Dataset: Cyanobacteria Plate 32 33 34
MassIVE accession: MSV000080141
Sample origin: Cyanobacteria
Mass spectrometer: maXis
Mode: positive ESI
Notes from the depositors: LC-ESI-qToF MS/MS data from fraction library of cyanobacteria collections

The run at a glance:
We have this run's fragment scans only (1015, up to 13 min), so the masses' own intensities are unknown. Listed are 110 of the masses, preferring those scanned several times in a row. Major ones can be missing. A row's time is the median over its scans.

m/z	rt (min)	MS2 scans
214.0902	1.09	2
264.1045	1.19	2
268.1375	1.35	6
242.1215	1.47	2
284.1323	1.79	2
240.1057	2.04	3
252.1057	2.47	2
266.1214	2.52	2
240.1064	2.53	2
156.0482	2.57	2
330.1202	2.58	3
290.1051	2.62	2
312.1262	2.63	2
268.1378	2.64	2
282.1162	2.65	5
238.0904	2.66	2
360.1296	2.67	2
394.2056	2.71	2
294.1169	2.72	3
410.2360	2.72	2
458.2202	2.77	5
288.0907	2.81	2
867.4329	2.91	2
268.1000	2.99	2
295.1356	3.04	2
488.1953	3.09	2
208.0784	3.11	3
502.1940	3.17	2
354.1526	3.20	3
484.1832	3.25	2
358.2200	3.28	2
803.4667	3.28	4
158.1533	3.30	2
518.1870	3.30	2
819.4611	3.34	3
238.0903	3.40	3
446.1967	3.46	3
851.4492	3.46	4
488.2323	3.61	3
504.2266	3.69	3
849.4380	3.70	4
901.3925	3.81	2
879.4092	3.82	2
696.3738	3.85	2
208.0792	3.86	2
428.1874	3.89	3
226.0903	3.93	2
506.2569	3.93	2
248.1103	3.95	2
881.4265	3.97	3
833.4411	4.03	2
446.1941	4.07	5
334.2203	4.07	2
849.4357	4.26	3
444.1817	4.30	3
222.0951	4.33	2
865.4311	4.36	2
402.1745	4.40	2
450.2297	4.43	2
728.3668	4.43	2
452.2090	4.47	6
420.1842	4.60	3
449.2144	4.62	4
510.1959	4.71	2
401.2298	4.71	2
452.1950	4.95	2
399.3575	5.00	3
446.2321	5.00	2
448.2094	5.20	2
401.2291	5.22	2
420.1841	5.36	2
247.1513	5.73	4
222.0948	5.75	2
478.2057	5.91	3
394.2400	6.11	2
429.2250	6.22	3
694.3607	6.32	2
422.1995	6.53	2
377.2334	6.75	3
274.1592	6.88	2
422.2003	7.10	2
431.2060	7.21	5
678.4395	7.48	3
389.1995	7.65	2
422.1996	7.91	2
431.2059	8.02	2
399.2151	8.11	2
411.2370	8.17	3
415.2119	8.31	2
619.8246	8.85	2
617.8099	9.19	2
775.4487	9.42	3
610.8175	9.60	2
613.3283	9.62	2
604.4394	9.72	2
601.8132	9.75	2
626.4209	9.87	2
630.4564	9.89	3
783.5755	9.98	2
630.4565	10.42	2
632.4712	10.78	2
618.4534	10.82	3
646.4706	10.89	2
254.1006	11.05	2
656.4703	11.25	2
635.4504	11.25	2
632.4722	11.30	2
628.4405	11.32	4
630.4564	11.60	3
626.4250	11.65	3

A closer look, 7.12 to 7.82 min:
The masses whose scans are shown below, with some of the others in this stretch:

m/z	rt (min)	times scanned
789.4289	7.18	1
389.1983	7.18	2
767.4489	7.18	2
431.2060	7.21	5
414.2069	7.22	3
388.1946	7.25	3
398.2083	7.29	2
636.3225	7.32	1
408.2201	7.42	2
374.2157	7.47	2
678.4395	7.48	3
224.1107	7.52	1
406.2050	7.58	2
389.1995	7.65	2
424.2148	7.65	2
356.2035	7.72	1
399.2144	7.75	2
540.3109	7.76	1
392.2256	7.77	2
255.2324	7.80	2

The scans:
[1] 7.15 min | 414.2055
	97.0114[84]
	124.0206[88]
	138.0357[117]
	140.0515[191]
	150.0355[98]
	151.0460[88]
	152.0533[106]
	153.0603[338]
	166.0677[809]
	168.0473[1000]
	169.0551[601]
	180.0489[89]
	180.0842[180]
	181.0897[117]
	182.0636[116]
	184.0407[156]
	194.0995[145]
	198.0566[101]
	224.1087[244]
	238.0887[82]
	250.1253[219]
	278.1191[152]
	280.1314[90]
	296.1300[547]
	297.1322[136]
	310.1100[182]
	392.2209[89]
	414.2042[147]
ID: Ranked ion formulas (unconfirmed): C19H32N3O5S+ 0.10. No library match.

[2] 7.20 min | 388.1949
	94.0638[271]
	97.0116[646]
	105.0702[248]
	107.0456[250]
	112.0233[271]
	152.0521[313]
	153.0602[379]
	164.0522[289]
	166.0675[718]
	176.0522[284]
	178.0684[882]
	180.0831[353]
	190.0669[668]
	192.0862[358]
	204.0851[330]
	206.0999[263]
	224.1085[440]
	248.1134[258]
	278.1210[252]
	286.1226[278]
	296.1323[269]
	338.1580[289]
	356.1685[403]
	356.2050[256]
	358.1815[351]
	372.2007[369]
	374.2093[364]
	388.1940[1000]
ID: Ion formula probably C22H30NO3S+.
Peak assignments: 97.0116 C5H5S+; 105.0702 C8H9+; 164.0522 C9H10NS+; 176.0522 C10H10NS+; 204.0851 C12H14NS+; 206.0999 C12H16NS+; 278.1210 C15H20NO2S+; 296.1323 C15H22NO3S+; 338.1580 C21H24NOS+; 356.1685 C21H26NO2S+; 358.1815 C21H28NO2S+; 388.1940 C22H30NO3S+ (precursor)

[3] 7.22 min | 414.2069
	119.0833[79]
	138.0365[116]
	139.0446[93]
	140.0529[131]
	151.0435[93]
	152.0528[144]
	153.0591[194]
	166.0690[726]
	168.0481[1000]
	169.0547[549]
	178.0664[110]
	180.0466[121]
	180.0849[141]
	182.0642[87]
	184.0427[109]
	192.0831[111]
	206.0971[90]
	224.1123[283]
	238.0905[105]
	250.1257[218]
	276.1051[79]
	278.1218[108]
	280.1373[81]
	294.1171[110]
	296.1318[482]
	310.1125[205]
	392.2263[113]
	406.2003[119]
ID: Ion formula probably C22H33NNaO3S+. Another ion of the same compound would help confirm this.
Peak assignments: 169.0547 C8H11NOS+•; 180.0466 C9H10NOS+; 182.0642 C9H12NOS+; 184.0427 C8H10NO2S+; 192.0831 C11H14NS+; 238.0905 C12H16NO2S+; 250.1257 C14H20NOS+; 276.1051 C15H18NO2S+; 278.1218 C15H20NO2S+; 280.1373 C15H22NO2S+; 294.1171 C15H20NO3S+; 296.1318 C15H22NO3S+

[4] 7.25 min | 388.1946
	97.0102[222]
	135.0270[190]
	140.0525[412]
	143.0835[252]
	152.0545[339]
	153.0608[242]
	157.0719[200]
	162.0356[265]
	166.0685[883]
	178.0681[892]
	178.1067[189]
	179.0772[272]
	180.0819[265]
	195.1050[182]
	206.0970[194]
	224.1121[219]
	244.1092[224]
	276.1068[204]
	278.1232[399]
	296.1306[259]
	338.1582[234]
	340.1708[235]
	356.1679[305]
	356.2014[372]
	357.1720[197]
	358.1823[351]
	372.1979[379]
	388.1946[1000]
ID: Precursor loses CH2O to 358.1823, CH4O to 356.1679. Formula: undetermined. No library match.

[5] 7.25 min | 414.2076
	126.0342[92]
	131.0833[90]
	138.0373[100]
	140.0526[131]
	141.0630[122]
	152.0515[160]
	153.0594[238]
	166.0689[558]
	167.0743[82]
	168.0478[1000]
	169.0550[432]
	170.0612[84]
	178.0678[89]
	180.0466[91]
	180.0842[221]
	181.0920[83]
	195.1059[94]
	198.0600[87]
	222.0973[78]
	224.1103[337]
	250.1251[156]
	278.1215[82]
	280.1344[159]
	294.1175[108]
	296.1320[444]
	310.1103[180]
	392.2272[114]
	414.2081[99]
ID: Ion formula probably C22H33NNaO3S+. Another ion of the same compound would help confirm this.
Peak assignments: 169.0550 C8H11NOS+•; 180.0466 C9H10NOS+; 195.1059 C8H19O3S+; 278.1215 C15H20NO2S+; 280.1344 C13H23NNaO2S+; 294.1175 C15H20NO3S+; 296.1320 C15H22NO3S+; 414.2081 C22H33NNaO3S+ (precursor)

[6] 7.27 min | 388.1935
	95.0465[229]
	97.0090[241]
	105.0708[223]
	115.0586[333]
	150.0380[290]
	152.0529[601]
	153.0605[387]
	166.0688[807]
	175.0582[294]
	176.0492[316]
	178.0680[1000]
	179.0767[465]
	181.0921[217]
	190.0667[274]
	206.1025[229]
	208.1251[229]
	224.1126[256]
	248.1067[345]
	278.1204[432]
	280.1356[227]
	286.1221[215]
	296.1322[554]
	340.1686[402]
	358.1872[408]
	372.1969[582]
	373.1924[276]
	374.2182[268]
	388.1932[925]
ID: Low-mass fragments fit 105.0708 C8H9+. Formula: undetermined. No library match.

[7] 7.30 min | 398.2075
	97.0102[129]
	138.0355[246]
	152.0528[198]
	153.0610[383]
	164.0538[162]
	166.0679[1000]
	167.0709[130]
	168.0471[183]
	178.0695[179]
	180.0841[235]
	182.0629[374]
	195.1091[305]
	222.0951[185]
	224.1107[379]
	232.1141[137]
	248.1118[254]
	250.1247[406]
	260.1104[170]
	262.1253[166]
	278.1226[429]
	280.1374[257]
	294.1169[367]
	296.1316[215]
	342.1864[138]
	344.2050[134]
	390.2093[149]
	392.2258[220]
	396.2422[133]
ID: Formula: undetermined. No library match.

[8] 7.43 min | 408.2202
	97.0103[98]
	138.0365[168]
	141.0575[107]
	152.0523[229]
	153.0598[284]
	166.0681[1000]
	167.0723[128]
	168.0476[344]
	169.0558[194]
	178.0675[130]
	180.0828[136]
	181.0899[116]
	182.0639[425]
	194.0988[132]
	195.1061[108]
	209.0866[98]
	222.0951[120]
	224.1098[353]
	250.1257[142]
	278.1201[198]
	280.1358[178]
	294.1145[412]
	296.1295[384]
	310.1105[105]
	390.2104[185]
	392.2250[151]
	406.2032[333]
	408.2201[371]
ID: Ion formula probably C22H34NO4S+. Another ion of the same compound would help confirm this.
Peak assignments: 97.0103 C5H5S+; 141.0575 C10H7N+•; 169.0558 C8H11NOS+•; 181.0899 C7H17O3S+; 182.0639 C9H12NOS+; 194.0988 C11H16NS+; 195.1061 C8H19O3S+; 222.0951 C12H16NOS+; 250.1257 C14H20NOS+; 278.1201 C15H20NO2S+; 280.1358 C15H22NO2S+; 294.1145 C15H20NO3S+; 296.1295 C15H22NO3S+; 310.1105 C15H20NO4S+; 390.2104 C22H32NO3S+; 408.2201 C22H34NO4S+ (precursor)

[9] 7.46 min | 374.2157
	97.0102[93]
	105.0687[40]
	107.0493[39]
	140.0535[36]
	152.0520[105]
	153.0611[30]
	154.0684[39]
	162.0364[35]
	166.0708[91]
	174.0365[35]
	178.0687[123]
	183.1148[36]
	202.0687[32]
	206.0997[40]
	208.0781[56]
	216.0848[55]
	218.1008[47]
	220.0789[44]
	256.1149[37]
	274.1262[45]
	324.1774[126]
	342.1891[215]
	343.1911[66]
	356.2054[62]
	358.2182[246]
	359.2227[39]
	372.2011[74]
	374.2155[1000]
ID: Precursor loses H2O to 356.2054, CH4O to 342.1891. Ranked ion formulas (unconfirmed): C22H32NO2S+ 0.75. Top candidate: [M+H]+ of C22H31NO2S. If C22H32NO2S+: fragments: 356.2054 C22H30NOS+, 342.1891 C21H28NOS+, 324.1774 C21H26NS+, 274.1262 C16H20NOS+, 256.1149 C16H18NS+, 220.0789 C12H14NOS+, 218.1008 C13H16NS+, 216.0848 C13H14NS+, 206.0997 C12H16NS+, 202.0687 C12H12NS+, 174.0365 C10H8NS+, 162.0364 C9H8NS+, 107.0493 C7H7O+, 105.0687 C8H9+, 97.0102 C5H5S+. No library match.

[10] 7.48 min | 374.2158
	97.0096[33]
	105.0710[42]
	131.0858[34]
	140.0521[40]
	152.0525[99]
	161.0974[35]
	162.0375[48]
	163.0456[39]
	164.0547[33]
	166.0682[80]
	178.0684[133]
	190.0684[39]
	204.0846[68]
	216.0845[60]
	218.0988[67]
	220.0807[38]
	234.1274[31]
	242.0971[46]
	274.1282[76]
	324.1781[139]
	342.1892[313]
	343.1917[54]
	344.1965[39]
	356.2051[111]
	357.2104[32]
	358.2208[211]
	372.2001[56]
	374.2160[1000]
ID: Precursor loses H2O to 356.2051, CH4O to 342.1892. Low-mass fragments fit 131.0858 C10H11+. Ranked ion formulas (unconfirmed): C22H32NO2S+ 0.39. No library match.

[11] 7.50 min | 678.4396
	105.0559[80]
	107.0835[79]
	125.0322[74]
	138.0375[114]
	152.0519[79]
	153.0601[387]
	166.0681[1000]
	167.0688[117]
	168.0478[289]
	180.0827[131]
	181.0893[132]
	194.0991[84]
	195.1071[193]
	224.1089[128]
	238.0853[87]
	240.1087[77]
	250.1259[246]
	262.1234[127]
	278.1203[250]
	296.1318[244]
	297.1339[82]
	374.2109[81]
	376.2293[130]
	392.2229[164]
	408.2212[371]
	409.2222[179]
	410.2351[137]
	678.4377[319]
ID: Formula: undetermined. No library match.

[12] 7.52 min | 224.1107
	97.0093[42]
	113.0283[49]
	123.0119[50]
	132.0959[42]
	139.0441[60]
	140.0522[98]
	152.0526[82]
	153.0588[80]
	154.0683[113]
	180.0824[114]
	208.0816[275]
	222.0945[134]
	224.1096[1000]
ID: Likely formula C12H17NOS ([M+H]+, ion C12H18NOS+).

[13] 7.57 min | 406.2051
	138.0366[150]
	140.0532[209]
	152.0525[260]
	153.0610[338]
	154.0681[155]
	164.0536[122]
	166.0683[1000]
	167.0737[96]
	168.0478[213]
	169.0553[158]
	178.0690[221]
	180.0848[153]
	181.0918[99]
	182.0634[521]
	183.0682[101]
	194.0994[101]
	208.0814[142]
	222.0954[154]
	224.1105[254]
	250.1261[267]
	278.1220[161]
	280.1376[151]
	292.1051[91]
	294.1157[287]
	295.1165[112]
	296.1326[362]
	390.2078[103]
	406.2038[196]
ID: Likely formula C22H31NO4S ([M+H]+, ion C22H32NO4S+).
Peak assignments: 164.0536 C9H10NS+; 169.0553 C8H11NOS+•; 182.0634 C9H12NOS+; 194.0994 C11H16NS+; 222.0954 C12H16NOS+; 250.1261 C14H20NOS+; 278.1220 C15H20NO2S+; 280.1376 C15H22NO2S+; 294.1157 C15H20NO3S+; 296.1326 C15H22NO3S+; 406.2038 C22H32NO4S+ (precursor)

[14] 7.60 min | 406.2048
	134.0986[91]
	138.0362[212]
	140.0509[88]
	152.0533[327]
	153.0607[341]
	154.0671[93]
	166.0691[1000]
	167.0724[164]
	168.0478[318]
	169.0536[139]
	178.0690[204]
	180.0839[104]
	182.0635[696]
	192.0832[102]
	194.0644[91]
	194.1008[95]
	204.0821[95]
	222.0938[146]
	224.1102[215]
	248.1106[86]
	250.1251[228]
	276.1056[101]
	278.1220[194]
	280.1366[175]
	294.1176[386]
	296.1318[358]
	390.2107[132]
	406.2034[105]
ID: Likely formula C22H31NO4S ([M+H]+, ion C22H32NO4S+).
Peak assignments: 134.0986 C6H16NS+; 182.0635 C9H12NOS+; 192.0832 C11H14NS+; 194.0644 C10H12NOS+; 194.1008 C11H16NS+; 222.0938 C12H16NOS+; 248.1106 C14H18NOS+; 250.1251 C14H20NOS+; 276.1056 C15H18NO2S+; 278.1220 C15H20NO2S+; 280.1366 C15H22NO2S+; 294.1176 C15H20NO3S+; 296.1318 C15H22NO3S+; 406.2034 C22H32NO4S+ (precursor)

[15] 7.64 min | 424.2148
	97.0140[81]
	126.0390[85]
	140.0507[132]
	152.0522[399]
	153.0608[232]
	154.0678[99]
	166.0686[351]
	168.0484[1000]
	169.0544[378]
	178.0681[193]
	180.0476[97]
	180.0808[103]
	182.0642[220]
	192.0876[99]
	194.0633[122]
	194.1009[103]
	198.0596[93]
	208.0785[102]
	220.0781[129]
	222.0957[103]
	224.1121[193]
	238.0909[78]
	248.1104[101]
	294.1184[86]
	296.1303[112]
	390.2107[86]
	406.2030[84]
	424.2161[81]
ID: Ion formula probably C22H34NO5S+. Another ion of the same compound would help confirm this.
Peak assignments: 126.0390 C2H8NO5+; 180.0476 C9H10NOS+; 182.0642 C9H12NOS+; 192.0876 C7H14NO5+; 194.0633 C10H12NOS+; 220.0781 C12H14NOS+; 222.0957 C12H16NOS+; 238.0909 C12H16NO2S+; 248.1104 C14H18NOS+; 296.1303 C15H22NO3S+; 406.2030 C22H32NO4S+; 424.2161 C22H34NO5S+ (precursor)

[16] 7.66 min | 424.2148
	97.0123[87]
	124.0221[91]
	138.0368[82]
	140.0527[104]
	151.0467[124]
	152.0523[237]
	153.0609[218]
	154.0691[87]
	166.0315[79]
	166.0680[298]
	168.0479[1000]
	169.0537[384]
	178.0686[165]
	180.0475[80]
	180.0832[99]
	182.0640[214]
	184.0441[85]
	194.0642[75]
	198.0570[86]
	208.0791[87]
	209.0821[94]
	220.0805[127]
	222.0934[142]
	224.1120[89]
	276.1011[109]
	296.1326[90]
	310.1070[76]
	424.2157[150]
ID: Ranked ion formulas (unconfirmed): C22H34NO5S+ 0.36. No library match.

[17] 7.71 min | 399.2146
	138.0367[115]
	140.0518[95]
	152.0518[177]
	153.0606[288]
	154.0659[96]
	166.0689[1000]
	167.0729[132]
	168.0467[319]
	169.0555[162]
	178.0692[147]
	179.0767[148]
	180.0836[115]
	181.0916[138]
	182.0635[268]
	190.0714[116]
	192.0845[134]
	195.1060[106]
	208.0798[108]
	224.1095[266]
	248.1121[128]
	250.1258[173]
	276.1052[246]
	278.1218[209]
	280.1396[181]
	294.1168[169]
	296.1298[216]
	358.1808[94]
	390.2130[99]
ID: Ion formula probably C20H35N2O2S2+.
Peak assignments: 169.0555 C8H11NOS+•; 179.0767 C10H13NS+•; 181.0916 C10H15NS+•; 182.0635 C9H12NOS+; 190.0714 C8H16NS2+; 192.0845 C11H14NS+; 248.1121 C11H22NOS2+; 250.1258 C14H20NOS+; 278.1218 C15H20NO2S+; 280.1396 C12H26NO2S2+

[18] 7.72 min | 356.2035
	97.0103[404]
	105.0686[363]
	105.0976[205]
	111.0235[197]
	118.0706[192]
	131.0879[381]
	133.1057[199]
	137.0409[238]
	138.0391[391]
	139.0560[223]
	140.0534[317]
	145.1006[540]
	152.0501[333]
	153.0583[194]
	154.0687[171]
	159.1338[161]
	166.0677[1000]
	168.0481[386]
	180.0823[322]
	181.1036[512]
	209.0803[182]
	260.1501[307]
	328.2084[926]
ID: Precursor loses CO to 328.2084. Low-mass fragments fit 145.1006 C11H13+. Ranked ion formulas (unconfirmed): C22H30NOS+ 0.20. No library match.

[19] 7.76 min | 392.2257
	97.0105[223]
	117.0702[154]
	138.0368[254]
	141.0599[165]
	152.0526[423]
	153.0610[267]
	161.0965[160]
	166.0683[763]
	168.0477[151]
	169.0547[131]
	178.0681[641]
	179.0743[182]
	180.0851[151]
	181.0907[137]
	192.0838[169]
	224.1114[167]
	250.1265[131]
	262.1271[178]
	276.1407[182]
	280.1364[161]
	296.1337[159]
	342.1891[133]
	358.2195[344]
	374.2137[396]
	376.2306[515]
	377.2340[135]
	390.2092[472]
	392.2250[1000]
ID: Ion formula probably C22H34NO3S+.
Peak assignments: 97.0105 C5H5S+; 117.0702 C9H9+; 161.0965 C11H13O+; 169.0547 C8H11NOS+•; 181.0907 C10H15NS+•; 192.0838 C11H14NS+; 250.1265 C14H20NOS+; 262.1271 C15H20NOS+; 276.1407 C16H22NOS+; 280.1364 C15H22NO2S+; 342.1891 C21H28NOS+; 374.2137 C22H32NO2S+; 392.2250 C22H34NO3S+ (precursor)

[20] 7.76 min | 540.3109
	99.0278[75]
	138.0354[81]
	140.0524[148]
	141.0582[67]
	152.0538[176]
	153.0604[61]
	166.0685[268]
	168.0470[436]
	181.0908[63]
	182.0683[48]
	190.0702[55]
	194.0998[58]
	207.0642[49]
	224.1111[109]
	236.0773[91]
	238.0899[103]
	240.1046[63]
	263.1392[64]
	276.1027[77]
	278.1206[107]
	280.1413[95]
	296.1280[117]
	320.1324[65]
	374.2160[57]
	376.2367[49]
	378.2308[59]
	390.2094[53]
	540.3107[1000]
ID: Ion formula probably C27H46N3O6S+.
Peak assignments: 181.0908 C10H15NS+•; 182.0683 C8H10N2O3+•; 190.0702 C7H12NO5+; 194.0998 C11H16NS+; 207.0642 C11H11O4+; 238.0899 C12H16NO2S+; 240.1046 C12H18NO2S+; 263.1392 C14H19N2O3+; 278.1206 C15H20NO2S+; 280.1413 C14H20N2O4+•; 320.1324 C17H22NO3S+; 374.2160 C22H32NO2S+; 376.2367 C24H30N3O+; 378.2308 C18H36NO5S+; 390.2094 C22H32NO3S+; 540.3107 C27H46N3O6S+ (precursor)

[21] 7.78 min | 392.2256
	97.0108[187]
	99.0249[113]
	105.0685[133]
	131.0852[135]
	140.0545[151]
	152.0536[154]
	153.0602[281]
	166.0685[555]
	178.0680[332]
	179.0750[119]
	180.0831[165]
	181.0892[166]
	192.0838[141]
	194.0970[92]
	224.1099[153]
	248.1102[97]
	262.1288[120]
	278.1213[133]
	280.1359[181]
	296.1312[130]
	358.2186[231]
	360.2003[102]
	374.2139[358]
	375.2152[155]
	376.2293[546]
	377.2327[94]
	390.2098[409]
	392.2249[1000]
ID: Ion formula probably C22H34NO3S+.
Peak assignments: 97.0108 C5H5S+; 131.0852 C10H11+; 179.0750 C10H13NS+•; 181.0892 C7H17O3S+; 192.0838 C11H14NS+; 194.0970 C14H12N+; 248.1102 C14H18NOS+; 278.1213 C15H20NO2S+; 280.1359 C15H22NO2S+; 296.1312 C15H22NO3S+; 360.2003 C21H30NO2S+; 374.2139 C22H32NO2S+; 392.2249 C22H34NO3S+ (precursor)

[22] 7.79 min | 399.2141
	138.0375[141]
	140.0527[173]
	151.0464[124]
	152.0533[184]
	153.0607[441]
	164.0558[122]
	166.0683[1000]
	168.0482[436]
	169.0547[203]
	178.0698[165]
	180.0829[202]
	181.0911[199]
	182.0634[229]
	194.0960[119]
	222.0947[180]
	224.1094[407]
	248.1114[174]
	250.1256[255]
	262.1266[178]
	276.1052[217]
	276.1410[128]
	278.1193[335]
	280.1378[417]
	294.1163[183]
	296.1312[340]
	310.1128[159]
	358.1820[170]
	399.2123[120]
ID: Ion formula probably C20H35N2O2S2+.
Peak assignments: 164.0558 C6H14NS2+; 169.0547 C8H11NOS+•; 181.0911 C10H15NS+•; 182.0634 C9H12NOS+; 194.0960 C14H12N+; 222.0947 C12H16NOS+; 248.1114 C14H18NOS+; 250.1256 C14H20NOS+; 262.1266 C15H20NOS+; 276.1410 C16H22NOS+; 278.1193 C15H20NO2S+; 280.1378 C15H22NO2S+; 399.2123 C20H35N2O2S2+ (precursor)

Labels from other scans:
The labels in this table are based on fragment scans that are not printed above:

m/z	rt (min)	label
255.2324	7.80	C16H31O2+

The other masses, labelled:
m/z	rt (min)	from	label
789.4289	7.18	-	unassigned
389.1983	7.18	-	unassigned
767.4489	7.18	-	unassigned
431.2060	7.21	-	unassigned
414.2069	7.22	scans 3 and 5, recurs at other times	tentatively C22H33NNaO3S+ (perhaps background, or a peak's tail)
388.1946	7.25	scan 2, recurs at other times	tentatively C22H30NO3S+ (perhaps background, or a peak's tail)
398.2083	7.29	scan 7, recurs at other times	unassigned (perhaps background, or a peak's tail)
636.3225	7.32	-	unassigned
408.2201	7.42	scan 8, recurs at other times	tentatively C22H34NO4S+ (perhaps background, or a peak's tail)
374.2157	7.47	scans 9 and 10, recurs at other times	unassigned (perhaps background, or a peak's tail)
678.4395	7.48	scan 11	unassigned
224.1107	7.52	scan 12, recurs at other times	probably C12H17NOS [M+H]+ (perhaps background, or a peak's tail)
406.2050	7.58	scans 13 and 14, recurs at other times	probably C22H31NO4S [M+H]+ (perhaps background, or a peak's tail)
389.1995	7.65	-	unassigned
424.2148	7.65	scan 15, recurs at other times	tentatively C22H34NO5S+ (perhaps background, or a peak's tail)
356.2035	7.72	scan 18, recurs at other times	unassigned (perhaps background, or a peak's tail)
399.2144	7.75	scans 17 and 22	tentatively C20H35N2O2S2+
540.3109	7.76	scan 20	tentatively C27H46N3O6S+
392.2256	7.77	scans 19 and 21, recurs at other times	tentatively C22H34NO3S+ (perhaps background, or a peak's tail)